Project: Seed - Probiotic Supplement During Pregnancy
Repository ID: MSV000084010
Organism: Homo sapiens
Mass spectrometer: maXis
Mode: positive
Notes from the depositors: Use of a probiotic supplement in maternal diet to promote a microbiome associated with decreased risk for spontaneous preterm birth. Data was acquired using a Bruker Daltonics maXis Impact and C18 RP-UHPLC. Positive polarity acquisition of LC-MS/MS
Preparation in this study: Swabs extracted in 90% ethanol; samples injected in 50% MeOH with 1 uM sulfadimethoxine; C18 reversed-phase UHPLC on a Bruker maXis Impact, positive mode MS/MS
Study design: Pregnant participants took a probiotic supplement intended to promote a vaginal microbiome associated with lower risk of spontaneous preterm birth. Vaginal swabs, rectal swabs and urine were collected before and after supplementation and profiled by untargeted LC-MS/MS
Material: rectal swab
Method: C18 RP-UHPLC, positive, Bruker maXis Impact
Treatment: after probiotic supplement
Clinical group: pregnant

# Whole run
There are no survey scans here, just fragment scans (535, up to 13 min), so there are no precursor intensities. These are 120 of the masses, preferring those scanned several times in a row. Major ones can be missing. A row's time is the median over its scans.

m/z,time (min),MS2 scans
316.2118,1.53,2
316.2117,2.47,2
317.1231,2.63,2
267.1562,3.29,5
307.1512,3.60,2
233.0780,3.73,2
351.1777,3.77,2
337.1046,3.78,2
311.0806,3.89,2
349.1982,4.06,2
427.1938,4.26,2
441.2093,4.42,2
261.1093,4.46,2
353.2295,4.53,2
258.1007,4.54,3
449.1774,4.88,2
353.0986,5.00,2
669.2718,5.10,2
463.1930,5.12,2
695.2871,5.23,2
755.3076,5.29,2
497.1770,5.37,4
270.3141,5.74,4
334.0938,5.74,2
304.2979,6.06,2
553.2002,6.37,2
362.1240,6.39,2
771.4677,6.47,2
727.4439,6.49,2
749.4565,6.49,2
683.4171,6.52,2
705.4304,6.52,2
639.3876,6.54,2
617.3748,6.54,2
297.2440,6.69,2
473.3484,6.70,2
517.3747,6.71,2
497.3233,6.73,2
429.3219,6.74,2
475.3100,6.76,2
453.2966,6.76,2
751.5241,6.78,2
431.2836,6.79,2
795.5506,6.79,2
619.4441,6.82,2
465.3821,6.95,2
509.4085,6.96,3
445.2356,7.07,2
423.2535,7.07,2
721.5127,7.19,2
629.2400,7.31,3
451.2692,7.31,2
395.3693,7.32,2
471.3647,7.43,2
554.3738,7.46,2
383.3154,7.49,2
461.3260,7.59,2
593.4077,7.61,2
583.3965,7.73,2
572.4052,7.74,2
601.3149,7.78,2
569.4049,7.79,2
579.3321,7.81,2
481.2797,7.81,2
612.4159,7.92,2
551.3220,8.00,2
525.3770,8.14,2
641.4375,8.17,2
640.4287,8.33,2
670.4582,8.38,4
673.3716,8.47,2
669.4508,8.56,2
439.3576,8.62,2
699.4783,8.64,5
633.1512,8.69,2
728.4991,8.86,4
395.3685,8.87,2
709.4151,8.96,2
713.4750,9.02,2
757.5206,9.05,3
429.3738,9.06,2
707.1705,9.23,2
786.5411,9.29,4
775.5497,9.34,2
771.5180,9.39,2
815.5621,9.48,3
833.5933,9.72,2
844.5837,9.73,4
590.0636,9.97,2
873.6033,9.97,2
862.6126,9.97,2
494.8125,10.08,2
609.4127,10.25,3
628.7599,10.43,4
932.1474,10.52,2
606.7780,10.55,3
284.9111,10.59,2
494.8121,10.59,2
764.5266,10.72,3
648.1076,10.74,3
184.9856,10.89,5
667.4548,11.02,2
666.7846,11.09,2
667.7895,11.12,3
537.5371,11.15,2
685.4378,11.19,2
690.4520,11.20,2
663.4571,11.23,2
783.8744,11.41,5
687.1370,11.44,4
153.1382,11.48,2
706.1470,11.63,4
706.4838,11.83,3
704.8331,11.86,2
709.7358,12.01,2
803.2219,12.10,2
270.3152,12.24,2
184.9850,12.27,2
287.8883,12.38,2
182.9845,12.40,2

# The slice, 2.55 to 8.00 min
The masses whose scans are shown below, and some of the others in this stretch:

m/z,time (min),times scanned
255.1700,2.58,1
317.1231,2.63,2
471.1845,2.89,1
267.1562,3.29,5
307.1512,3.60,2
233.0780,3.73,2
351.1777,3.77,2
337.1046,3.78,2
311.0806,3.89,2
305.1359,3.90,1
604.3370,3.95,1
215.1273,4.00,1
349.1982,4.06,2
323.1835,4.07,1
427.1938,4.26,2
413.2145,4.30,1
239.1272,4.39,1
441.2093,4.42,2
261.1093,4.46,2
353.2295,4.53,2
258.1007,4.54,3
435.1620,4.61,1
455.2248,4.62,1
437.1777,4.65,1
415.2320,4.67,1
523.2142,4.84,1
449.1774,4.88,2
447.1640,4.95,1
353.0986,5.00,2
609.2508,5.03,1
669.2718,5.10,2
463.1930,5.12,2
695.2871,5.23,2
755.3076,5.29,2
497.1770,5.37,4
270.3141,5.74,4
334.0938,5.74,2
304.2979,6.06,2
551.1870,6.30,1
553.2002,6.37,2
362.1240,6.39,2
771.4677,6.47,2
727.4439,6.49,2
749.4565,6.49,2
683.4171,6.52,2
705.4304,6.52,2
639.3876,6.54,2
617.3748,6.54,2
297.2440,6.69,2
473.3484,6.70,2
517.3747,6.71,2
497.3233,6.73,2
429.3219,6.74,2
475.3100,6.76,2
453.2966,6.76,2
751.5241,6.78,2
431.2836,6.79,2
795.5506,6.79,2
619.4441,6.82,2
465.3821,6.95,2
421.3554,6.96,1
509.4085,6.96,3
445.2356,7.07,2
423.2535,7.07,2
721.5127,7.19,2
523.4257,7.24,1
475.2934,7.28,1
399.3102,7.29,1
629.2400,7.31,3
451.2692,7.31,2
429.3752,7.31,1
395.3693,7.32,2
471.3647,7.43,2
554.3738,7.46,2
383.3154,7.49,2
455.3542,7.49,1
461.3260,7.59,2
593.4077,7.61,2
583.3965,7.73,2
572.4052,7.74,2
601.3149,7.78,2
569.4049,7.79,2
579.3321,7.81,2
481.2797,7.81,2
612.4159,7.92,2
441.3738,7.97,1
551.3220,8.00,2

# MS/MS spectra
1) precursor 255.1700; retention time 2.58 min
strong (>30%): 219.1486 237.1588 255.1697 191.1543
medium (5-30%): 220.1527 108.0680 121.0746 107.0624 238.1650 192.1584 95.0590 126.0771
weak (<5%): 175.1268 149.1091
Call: C13H23N2O3+; most likely C13H22N2O3 as [M+H]+. No structure assigned. Estimated probability 0.98. Likely class: Hydroxy acids and derivatives.
Annotated peaks: m/z 95.0590 C5H7N2+; m/z 107.0624 C6H7N2+; m/z 121.0746 C7H9N2+; m/z 149.1091 C9H13N2+; m/z 191.1543 C12H19N2+ loss of CH2O2 + H2O; m/z 219.1486 C13H19N2O+ loss of 2 H2O; m/z 237.1588 C13H21N2O2+ loss of H2O; m/z 255.1697 C13H23N2O3+ precursor

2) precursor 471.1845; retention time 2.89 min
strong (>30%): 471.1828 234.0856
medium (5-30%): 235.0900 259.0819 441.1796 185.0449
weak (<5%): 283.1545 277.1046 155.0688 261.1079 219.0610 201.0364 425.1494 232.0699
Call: C20H32NaO11+; most likely C20H32O11 as [M+Na]+. No structure assigned. Estimated probability 0.93.
Annotated peaks: m/z 185.0449 C8H9O5+; m/z 201.0364 C6H10NaO6+; m/z 219.0610 C10H12NaO4+; m/z 261.1079 C13H18NaO4+; m/z 277.1046 C13H18NaO5+; m/z 471.1828 C20H32NaO11+ precursor
Ranked candidates for C20H32O11 [M+Na]+: COc1cc(OC(CO)COC2OC(CO)C(O)C(O)C2O)c(OC)cc1CCCO (23%); COc1cc(CCCO)cc(OC)c1OC(CO)COC1OC(CO)C(O)C(O)C1O (in silico) (15%); other (62%)

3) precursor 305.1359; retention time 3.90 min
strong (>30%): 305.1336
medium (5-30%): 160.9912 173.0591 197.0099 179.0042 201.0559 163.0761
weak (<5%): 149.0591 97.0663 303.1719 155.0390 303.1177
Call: Tentative composition C15H22NaO5+. A better scan would help confirm this.

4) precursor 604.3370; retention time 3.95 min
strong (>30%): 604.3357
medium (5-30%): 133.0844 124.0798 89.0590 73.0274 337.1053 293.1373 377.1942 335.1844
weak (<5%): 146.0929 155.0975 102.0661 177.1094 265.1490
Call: Fragments with one fitting formula: 89.0590 C4H9O2+, 73.0274 C3H5O2+. Possible markers: 89.0590 (polyethylene glycol unit). Formula: undetermined. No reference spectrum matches.

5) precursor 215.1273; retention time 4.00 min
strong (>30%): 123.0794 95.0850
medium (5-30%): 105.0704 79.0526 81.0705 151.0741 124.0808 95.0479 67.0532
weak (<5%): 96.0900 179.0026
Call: C11H19O4+; most likely C11H18O4 as [M+H]+. No structure assigned. Estimated probability 0.99.
Annotated peaks: m/z 67.0532 C5H7+; m/z 79.0526 C6H7+; m/z 81.0705 C6H9+; m/z 95.0479 C6H7O+; m/z 95.0850 C7H11+; m/z 105.0704 C8H9+; m/z 123.0794 C8H11O+ loss of C3H8O3; m/z 151.0741 C9H11O2+

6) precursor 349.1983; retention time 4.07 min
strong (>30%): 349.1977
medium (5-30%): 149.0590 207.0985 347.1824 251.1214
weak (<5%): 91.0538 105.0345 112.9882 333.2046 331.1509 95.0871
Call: Tentative composition C18H30NaO5+. This ion alone may not settle the call. Estimated probability 0.73.
Annotated peaks: m/z 95.0871 C7H11+; m/z 105.0345 C7H5O+; m/z 112.9882 C4HO4+; m/z 207.0985 C10H16NaO3+; m/z 349.1977 C18H30NaO5+ precursor

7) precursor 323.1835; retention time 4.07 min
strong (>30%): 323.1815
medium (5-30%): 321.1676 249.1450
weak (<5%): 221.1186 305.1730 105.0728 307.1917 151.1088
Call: Tentative composition C16H28NaO5+. A better scan would help confirm this. Estimated probability 0.76.
Annotated peaks: m/z 151.1088 C8H16NaO+; m/z 221.1186 C13H17O3+; m/z 249.1450 C13H22NaO3+ loss of C3H6O2; m/z 305.1730 C16H26NaO4+ loss of H2O; m/z 323.1815 C16H28NaO5+ precursor

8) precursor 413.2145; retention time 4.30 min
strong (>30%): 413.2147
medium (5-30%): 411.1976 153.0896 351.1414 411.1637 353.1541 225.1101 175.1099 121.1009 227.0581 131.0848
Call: Tentative composition C19H34NaO8+. This ion alone may not settle the call. Estimated probability 0.67.
Annotated peaks: m/z 121.1009 C9H13+; m/z 175.1099 C10H16NaO+; m/z 227.0581 C10H11O6+; m/z 353.1541 C16H26NaO7+ loss of C3H8O; m/z 413.2147 C19H34NaO8+ precursor

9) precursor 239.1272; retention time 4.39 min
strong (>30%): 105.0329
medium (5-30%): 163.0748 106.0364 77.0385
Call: C13H19O4+; most likely C13H18O4 as [M+H]+. No structure assigned. Estimated probability 1.00. Likely class: Benzene and substituted derivatives.
Annotated peaks: m/z 77.0385 C6H5+; m/z 105.0329 C7H5O+; m/z 163.0748 C10H11O2+ loss of C3H8O2
Ranked candidates for C13H18O4 [M+H]+: 1-(2-hydroxypropoxy)propan-2-yl benzoate, CC(O)COCC(C)OC(=O)c1ccccc1 (12%); 3-(3-hydroxypropoxy)propyl benzoate, O=C(OCCCOCCCO)c1ccccc1 (9%); 2-(2-hydroxypropoxy)propyl benzoate, CC(O)COC(C)COC(=O)c1ccccc1 (8%); 1-(1-hydroxypropan-2-yloxy)propan-2-yl benzoate, CC(CO)OCC(C)OC(=O)c1ccccc1 (5%); 2-(1-hydroxypropan-2-yloxy)propyl benzoate, CC(CO)OC(C)COC(=O)c1ccccc1 (4%); other (62%)

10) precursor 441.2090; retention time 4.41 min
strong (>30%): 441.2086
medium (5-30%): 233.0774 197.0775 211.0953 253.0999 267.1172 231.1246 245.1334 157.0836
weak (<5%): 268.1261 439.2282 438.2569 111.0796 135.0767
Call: Tentative composition C20H34NaO9+.
Annotated peaks: m/z 135.0767 C7H12NaO+; m/z 157.0836 C6H14NaO3+; m/z 197.0775 C8H14NaO4+; m/z 231.1246 C11H19O5+; m/z 233.0774 C11H14NaO4+; m/z 441.2086 C20H34NaO9+ precursor

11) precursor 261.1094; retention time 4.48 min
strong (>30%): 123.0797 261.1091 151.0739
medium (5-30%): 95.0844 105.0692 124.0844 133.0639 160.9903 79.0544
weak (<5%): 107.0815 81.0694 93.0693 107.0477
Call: Appears at about the same time as scan 9, and together they fit one molecule, C13H18O4, as [M+H]+ there and [M+Na]+ here. That would make the ion C13H18NaO4+.
Annotated peaks: m/z 79.0544 C6H7+; m/z 261.1091 C13H18NaO4+ precursor
Ranked candidates for C13H18O4 [M+Na]+: CC(C)C(=O)OC1(C)C2CC3CC2C(=O)OC31 (9%); CC(C)C(=O)OC1(C)C2CC3C(=O)OC1C3C2 (8%); CC(C)C(=O)OC1C2CCC3C(C2)C(=O)OC31 (8%); CC(C)C(=O)OC1CC2CC1C1COC(=O)C21 (5%); other (70%)

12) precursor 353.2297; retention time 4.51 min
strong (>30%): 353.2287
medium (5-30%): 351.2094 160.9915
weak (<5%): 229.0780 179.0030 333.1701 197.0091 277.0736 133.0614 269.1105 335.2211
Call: Tentative composition C18H34NaO5+. A better scan would help confirm this.

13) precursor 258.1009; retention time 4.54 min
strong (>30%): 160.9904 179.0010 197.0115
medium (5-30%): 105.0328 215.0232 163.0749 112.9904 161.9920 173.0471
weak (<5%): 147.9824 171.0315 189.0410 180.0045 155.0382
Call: Reads as metal adduct ion. Estimated probability 0.55.

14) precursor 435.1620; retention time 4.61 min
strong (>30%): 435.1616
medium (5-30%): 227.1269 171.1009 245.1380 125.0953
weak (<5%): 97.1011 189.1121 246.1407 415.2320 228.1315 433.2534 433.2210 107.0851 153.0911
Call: Tentative composition C20H28NaO9+. A better scan would help confirm this. Estimated probability 0.68.
Annotated peaks: m/z 97.1011 C7H13+; m/z 153.0911 C9H13O2+; m/z 189.1121 C9H17O4+; m/z 435.1616 C20H28NaO9+ precursor

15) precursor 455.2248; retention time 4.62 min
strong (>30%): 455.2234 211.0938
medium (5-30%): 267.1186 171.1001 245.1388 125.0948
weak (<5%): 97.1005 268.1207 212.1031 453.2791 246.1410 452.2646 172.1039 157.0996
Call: Tentative composition C21H36NaO9+.
Annotated peaks: m/z 97.1005 C7H13+; m/z 211.0938 C9H16NaO4+; m/z 267.1186 C12H20NaO5+; m/z 455.2234 C21H36NaO9+ precursor

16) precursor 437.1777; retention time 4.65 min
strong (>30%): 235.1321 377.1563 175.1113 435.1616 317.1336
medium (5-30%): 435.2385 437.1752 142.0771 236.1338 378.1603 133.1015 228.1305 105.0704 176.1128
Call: Tentative composition C20H30NaO9+. Estimated probability 0.72.
Annotated peaks: m/z 105.0704 C8H9+; m/z 133.1015 C10H13+; m/z 317.1336 C16H22NaO5+; m/z 377.1563 C18H26NaO7+ loss of C2H4O2; m/z 437.1752 C20H30NaO9+ precursor

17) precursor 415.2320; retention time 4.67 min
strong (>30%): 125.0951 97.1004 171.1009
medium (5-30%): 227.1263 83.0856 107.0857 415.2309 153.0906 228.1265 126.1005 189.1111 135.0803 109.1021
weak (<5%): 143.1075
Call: The ion is C21H35O8+. Estimated probability 0.96.
Annotated peaks: m/z 83.0856 C6H11+; m/z 97.1004 C7H13+; m/z 107.0857 C8H11+; m/z 109.1021 C8H13+; m/z 125.0951 C8H13O+; m/z 135.0803 C9H11O+; m/z 143.1075 C8H15O2+; m/z 153.0906 C9H13O2+; m/z 171.1009 C9H15O3+; m/z 189.1111 C9H17O4+; m/z 227.1263 C12H19O4+; m/z 415.2309 C21H35O8+ precursor

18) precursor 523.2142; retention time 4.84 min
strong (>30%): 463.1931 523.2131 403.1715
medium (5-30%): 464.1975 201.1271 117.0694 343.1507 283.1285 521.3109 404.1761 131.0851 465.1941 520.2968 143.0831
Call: C24H36NaO11+; most likely C24H36O11 as [M+Na]+. No structure assigned. Estimated probability 0.90.
Annotated peaks: m/z 283.1285 C16H20NaO3+; m/z 343.1507 C18H24NaO5+; m/z 463.1931 C22H32NaO9+ loss of C2H4O2; m/z 523.2131 C24H36NaO11+ precursor

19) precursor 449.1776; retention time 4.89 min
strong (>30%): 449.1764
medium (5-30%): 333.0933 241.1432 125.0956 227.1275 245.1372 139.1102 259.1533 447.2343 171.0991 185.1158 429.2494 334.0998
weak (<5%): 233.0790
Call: Tentative composition C21H30NaO9+. A better scan would help confirm this. Estimated probability 0.71.
Annotated peaks: m/z 171.0991 C7H16NaO3+; m/z 333.0933 C15H18NaO7+; m/z 449.1764 C21H30NaO9+ precursor

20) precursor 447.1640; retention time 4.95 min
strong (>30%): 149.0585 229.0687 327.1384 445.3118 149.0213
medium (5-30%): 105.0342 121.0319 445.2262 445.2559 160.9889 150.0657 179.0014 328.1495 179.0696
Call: Tentative composition C23H27O9+. A better scan would help confirm this.

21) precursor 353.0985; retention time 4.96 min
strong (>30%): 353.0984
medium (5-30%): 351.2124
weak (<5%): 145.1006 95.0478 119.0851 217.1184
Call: Tentative composition C18H18NaO6+. A better scan would help confirm this.

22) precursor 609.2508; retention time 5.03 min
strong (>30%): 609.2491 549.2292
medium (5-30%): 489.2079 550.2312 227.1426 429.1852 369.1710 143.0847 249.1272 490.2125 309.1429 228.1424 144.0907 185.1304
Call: C28H42NaO13+; most likely C28H42O13 as [M+Na]+. No structure assigned. Estimated probability 0.93.
Annotated peaks: m/z 309.1429 C18H22NaO3+; m/z 369.1710 C20H26NaO5+; m/z 429.1852 C22H30NaO7+; m/z 549.2292 C26H38NaO11+ loss of C2H4O2; m/z 609.2491 C28H42NaO13+ precursor

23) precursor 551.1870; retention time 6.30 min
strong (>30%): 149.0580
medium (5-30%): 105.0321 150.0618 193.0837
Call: The ion is C30H31O10+. Estimated probability 0.99. Likely class: Benzene and substituted derivatives.
Annotated peaks: m/z 105.0321 C7H5O+; m/z 149.0580 C9H9O2+

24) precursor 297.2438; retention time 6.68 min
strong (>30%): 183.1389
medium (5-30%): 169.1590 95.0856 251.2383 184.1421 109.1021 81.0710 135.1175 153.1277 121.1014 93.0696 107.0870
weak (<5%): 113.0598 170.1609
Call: The ion is C18H33O3+. Estimated probability 0.99.
Annotated peaks: m/z 81.0710 C6H9+; m/z 93.0696 C7H9+; m/z 95.0856 C7H11+; m/z 107.0870 C8H11+; m/z 109.1021 C8H13+; m/z 113.0598 C6H9O2+; m/z 121.1014 C9H13+; m/z 135.1175 C10H15+; m/z 153.1277 C10H17O+; m/z 169.1590 C11H21O+; m/z 183.1389 C11H19O2+; m/z 251.2383 C17H31O+ loss of CH2O2

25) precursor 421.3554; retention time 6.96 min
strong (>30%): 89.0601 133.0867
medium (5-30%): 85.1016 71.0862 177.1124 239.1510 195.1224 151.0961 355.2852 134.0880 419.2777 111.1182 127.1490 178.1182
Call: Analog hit: Laureth-5 | CCCCCCCCCCCCOCCOCCOCCOCCOCCO | [M+H]+ | delta +14.0157 | +CH2. Likely C23H48O6, observed as [M+H]+. Reads as one more CH2 (methylated form or homolog). The scaffold is a hypothesis.
Annotated peaks: m/z 71.0862 C5H11+; m/z 85.1016 C6H13+; m/z 111.1182 C8H15+; m/z 127.1490 C9H19+; m/z 151.0961 C6H15O4+; m/z 195.1224 C8H19O5+; m/z 239.1510 C10H23O6+

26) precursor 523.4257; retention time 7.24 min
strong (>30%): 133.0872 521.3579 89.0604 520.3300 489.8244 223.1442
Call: Tentative composition C28H59O8+. A better scan would help confirm this.

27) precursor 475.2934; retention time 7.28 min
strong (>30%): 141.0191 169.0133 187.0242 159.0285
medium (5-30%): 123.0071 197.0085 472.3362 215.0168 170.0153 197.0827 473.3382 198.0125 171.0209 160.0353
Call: C24H43O9+; most likely C24H42O9 as [M+H]+. No structure assigned. A better scan would help confirm this. Estimated probability 0.86.
Annotated peaks: m/z 141.0191 C6H5O4+; m/z 159.0285 C6H7O5+; m/z 169.0133 C7H5O5+; m/z 187.0242 C7H7O6+; m/z 197.0085 C8H5O6+; m/z 197.0827 C10H13O4+; m/z 215.0168 C8H7O7+
Ranked candidates for C24H42O9 [M+H]+: CCCCOC(=O)CC(C(=O)OCCCC)C(C(=O)OCCCC)C(O)C(=O)OCCCC (in silico) (10%); other (90%)

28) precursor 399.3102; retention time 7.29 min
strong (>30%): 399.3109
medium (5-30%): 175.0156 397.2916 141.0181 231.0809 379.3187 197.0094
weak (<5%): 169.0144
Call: The ion is C21H44NaO5+. This ion alone may not settle the call.

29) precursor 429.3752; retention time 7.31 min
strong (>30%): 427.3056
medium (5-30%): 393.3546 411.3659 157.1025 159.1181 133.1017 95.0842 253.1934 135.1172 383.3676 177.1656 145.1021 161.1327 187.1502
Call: Tentative composition C29H49O2+. Estimated probability 0.87.
Annotated peaks: m/z 95.0842 C7H11+; m/z 133.1017 C10H13+; m/z 135.1172 C10H15+; m/z 145.1021 C11H13+; m/z 157.1025 C12H13+; m/z 159.1181 C12H15+; m/z 161.1327 C12H17+; m/z 177.1656 C13H21+; m/z 187.1502 C14H19+; m/z 383.3676 C28H47+ loss of CH2O2; m/z 393.3546 C29H45+ loss of 2 H2O; m/z 411.3659 C29H47O+ loss of H2O

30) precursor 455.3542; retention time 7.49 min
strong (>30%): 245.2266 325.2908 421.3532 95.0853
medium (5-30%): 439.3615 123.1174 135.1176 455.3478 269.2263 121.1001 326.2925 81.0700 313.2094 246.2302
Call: The ion is C30H47O3+. Estimated probability 0.94.
Annotated peaks: m/z 81.0700 C6H9+; m/z 95.0853 C7H11+; m/z 121.1001 C9H13+; m/z 123.1174 C9H15+; m/z 135.1176 C10H15+; m/z 245.2266 C18H29+; m/z 269.2263 C20H29+; m/z 325.2908 C24H37+

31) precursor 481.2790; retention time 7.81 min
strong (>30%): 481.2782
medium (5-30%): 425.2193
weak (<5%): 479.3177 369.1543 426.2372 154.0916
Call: C24H42NaO8+; most likely C24H42O8 as [M+Na]+. No structure assigned. This ion alone may not settle the call. Estimated probability 0.87.
Annotated peaks: m/z 369.1543 C16H26NaO8+; m/z 425.2193 C20H34NaO8+ loss of C4H8; m/z 481.2782 C24H42NaO8+ precursor

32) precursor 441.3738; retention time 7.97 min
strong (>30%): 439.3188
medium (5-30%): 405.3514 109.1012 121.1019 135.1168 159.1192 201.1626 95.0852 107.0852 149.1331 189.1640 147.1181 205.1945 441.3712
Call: C30H49O2+; most likely C30H48O2 as [M+H]+. No structure assigned. A better scan would help confirm this. Estimated probability 0.90.
Annotated peaks: m/z 95.0852 C7H11+; m/z 107.0852 C8H11+; m/z 109.1012 C8H13+; m/z 121.1019 C9H13+; m/z 135.1168 C10H15+; m/z 147.1181 C11H15+; m/z 149.1331 C11H17+; m/z 189.1640 C14H21+; m/z 201.1626 C15H21+; m/z 205.1945 C15H25+; m/z 405.3514 C30H45+ loss of 2 H2O; m/z 441.3712 C30H49O2+ precursor

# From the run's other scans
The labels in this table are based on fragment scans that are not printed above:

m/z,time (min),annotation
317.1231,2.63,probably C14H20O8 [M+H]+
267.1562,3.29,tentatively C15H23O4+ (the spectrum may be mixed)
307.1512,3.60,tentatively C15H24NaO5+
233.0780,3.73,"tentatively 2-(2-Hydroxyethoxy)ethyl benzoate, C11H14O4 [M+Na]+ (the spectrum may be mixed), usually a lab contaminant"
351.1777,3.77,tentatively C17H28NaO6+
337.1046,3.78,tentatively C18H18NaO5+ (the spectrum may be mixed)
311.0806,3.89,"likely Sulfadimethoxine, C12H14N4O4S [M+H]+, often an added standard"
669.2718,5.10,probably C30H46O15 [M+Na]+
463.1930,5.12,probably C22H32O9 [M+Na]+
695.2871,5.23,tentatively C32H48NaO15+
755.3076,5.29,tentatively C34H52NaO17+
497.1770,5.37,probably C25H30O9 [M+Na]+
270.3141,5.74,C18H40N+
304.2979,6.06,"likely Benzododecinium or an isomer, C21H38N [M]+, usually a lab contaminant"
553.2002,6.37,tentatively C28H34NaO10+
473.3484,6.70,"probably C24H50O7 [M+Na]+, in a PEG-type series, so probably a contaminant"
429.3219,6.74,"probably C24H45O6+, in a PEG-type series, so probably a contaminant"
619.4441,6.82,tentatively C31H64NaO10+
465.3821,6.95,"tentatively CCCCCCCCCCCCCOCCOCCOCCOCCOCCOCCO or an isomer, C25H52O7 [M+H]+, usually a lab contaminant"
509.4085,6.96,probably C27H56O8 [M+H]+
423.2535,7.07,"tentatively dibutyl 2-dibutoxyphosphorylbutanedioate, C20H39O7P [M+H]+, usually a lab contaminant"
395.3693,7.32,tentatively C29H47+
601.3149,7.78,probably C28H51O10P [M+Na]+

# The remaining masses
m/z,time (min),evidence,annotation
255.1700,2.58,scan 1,probably C13H22N2O3 [M+H]+
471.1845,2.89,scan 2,probably C20H32O11 [M+Na]+
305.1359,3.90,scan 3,tentatively C15H22NaO5+
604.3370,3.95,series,"probably an ethoxylated polymer, one of a series with steps of C2H4O"
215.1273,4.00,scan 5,probably C11H18O4 [M+H]+
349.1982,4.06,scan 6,tentatively C18H30NaO5+
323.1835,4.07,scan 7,tentatively C16H28NaO5+
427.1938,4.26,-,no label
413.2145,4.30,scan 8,tentatively C19H34NaO8+
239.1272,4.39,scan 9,probably C13H18O4 [M+H]+
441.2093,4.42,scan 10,tentatively C20H34NaO9+
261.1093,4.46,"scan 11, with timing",probably [M+Na]+ of the molecule that gives 239.1272 (C13H18O4)
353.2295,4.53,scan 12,tentatively C18H34NaO5+
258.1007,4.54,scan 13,probably a metal adduct ion
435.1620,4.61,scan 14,tentatively C20H28NaO9+
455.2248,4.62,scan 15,tentatively C21H36NaO9+
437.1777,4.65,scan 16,tentatively C20H30NaO9+
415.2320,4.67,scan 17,C21H35O8+
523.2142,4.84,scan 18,probably C24H36O11 [M+Na]+
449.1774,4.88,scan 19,tentatively C21H30NaO9+
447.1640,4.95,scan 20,tentatively C23H27O9+
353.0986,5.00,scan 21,tentatively C18H18NaO6+
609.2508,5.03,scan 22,probably C28H42O13 [M+Na]+
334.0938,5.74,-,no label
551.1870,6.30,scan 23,C30H31O10+
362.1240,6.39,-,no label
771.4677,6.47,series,"probably an ethoxylated polymer, one of a series with steps of C2H4O"
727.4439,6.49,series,"probably an ethoxylated polymer, one of a series with steps of C2H4O"
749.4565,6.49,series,"probably an ethoxylated polymer, one of a series with steps of C2H4O"
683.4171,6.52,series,"probably an ethoxylated polymer, one of a series with steps of C2H4O"
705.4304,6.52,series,"probably an ethoxylated polymer, one of a series with steps of C2H4O"
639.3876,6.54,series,"probably an ethoxylated polymer, one of a series with steps of C2H4O"
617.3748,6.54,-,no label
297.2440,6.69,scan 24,C18H33O3+
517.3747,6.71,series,"probably an ethoxylated polymer, one of a series with steps of C2H4O"
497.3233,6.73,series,"probably an ethoxylated polymer, one of a series with steps of C2H4O"
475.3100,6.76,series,"probably an ethoxylated polymer, one of a series with steps of C2H4O"
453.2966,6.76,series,"probably an ethoxylated polymer, one of a series with steps of C2H4O"
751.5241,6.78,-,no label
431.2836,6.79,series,"probably an ethoxylated polymer, one of a series with steps of C2H4O"
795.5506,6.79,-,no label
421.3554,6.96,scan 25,probably C23H48O6 [M+H]+
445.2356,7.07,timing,"probably [M+Na]+ of the molecule that gives 423.2535 (tentatively dibutyl 2-dibutoxyphosphorylbutanedioate), usually a lab contaminant"
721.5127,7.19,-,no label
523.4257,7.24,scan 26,tentatively C28H59O8+
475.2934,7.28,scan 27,probably C24H42O9 [M+H]+
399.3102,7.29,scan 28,probably C21H44NaO5+
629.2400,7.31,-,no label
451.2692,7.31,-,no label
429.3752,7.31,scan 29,tentatively C29H49O2+
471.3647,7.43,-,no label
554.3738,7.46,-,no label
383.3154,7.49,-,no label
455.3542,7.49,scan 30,C30H47O3+
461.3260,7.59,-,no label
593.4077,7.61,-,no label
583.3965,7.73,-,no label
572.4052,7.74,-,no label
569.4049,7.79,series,"probably an ethoxylated polymer, one of a series with steps of C2H4O"
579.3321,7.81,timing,probably [M+H]+ of the molecule that gives 601.3149 (C28H51O10P)
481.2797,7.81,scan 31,probably C24H42O8 [M+Na]+
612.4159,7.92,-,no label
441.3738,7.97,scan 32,probably C30H48O2 [M+H]+
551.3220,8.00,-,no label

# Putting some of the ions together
- At 4.39 min, 2 masses probably come from one molecule, C13H18O4: 239.1272 [M+H]+ and 261.1093 [M+Na]+.
- At 7.07 min, 2 masses probably come from one molecule, tentatively dibutyl 2-dibutoxyphosphorylbutanedioate (C20H39O7P), usually a lab contaminant: 423.2535 [M+H]+ and 445.2356 [M+Na]+.
- At 7.78 min, 2 masses probably come from one molecule, C28H51O10P: 601.3149 [M+Na]+ and 579.3321 [M+H]+.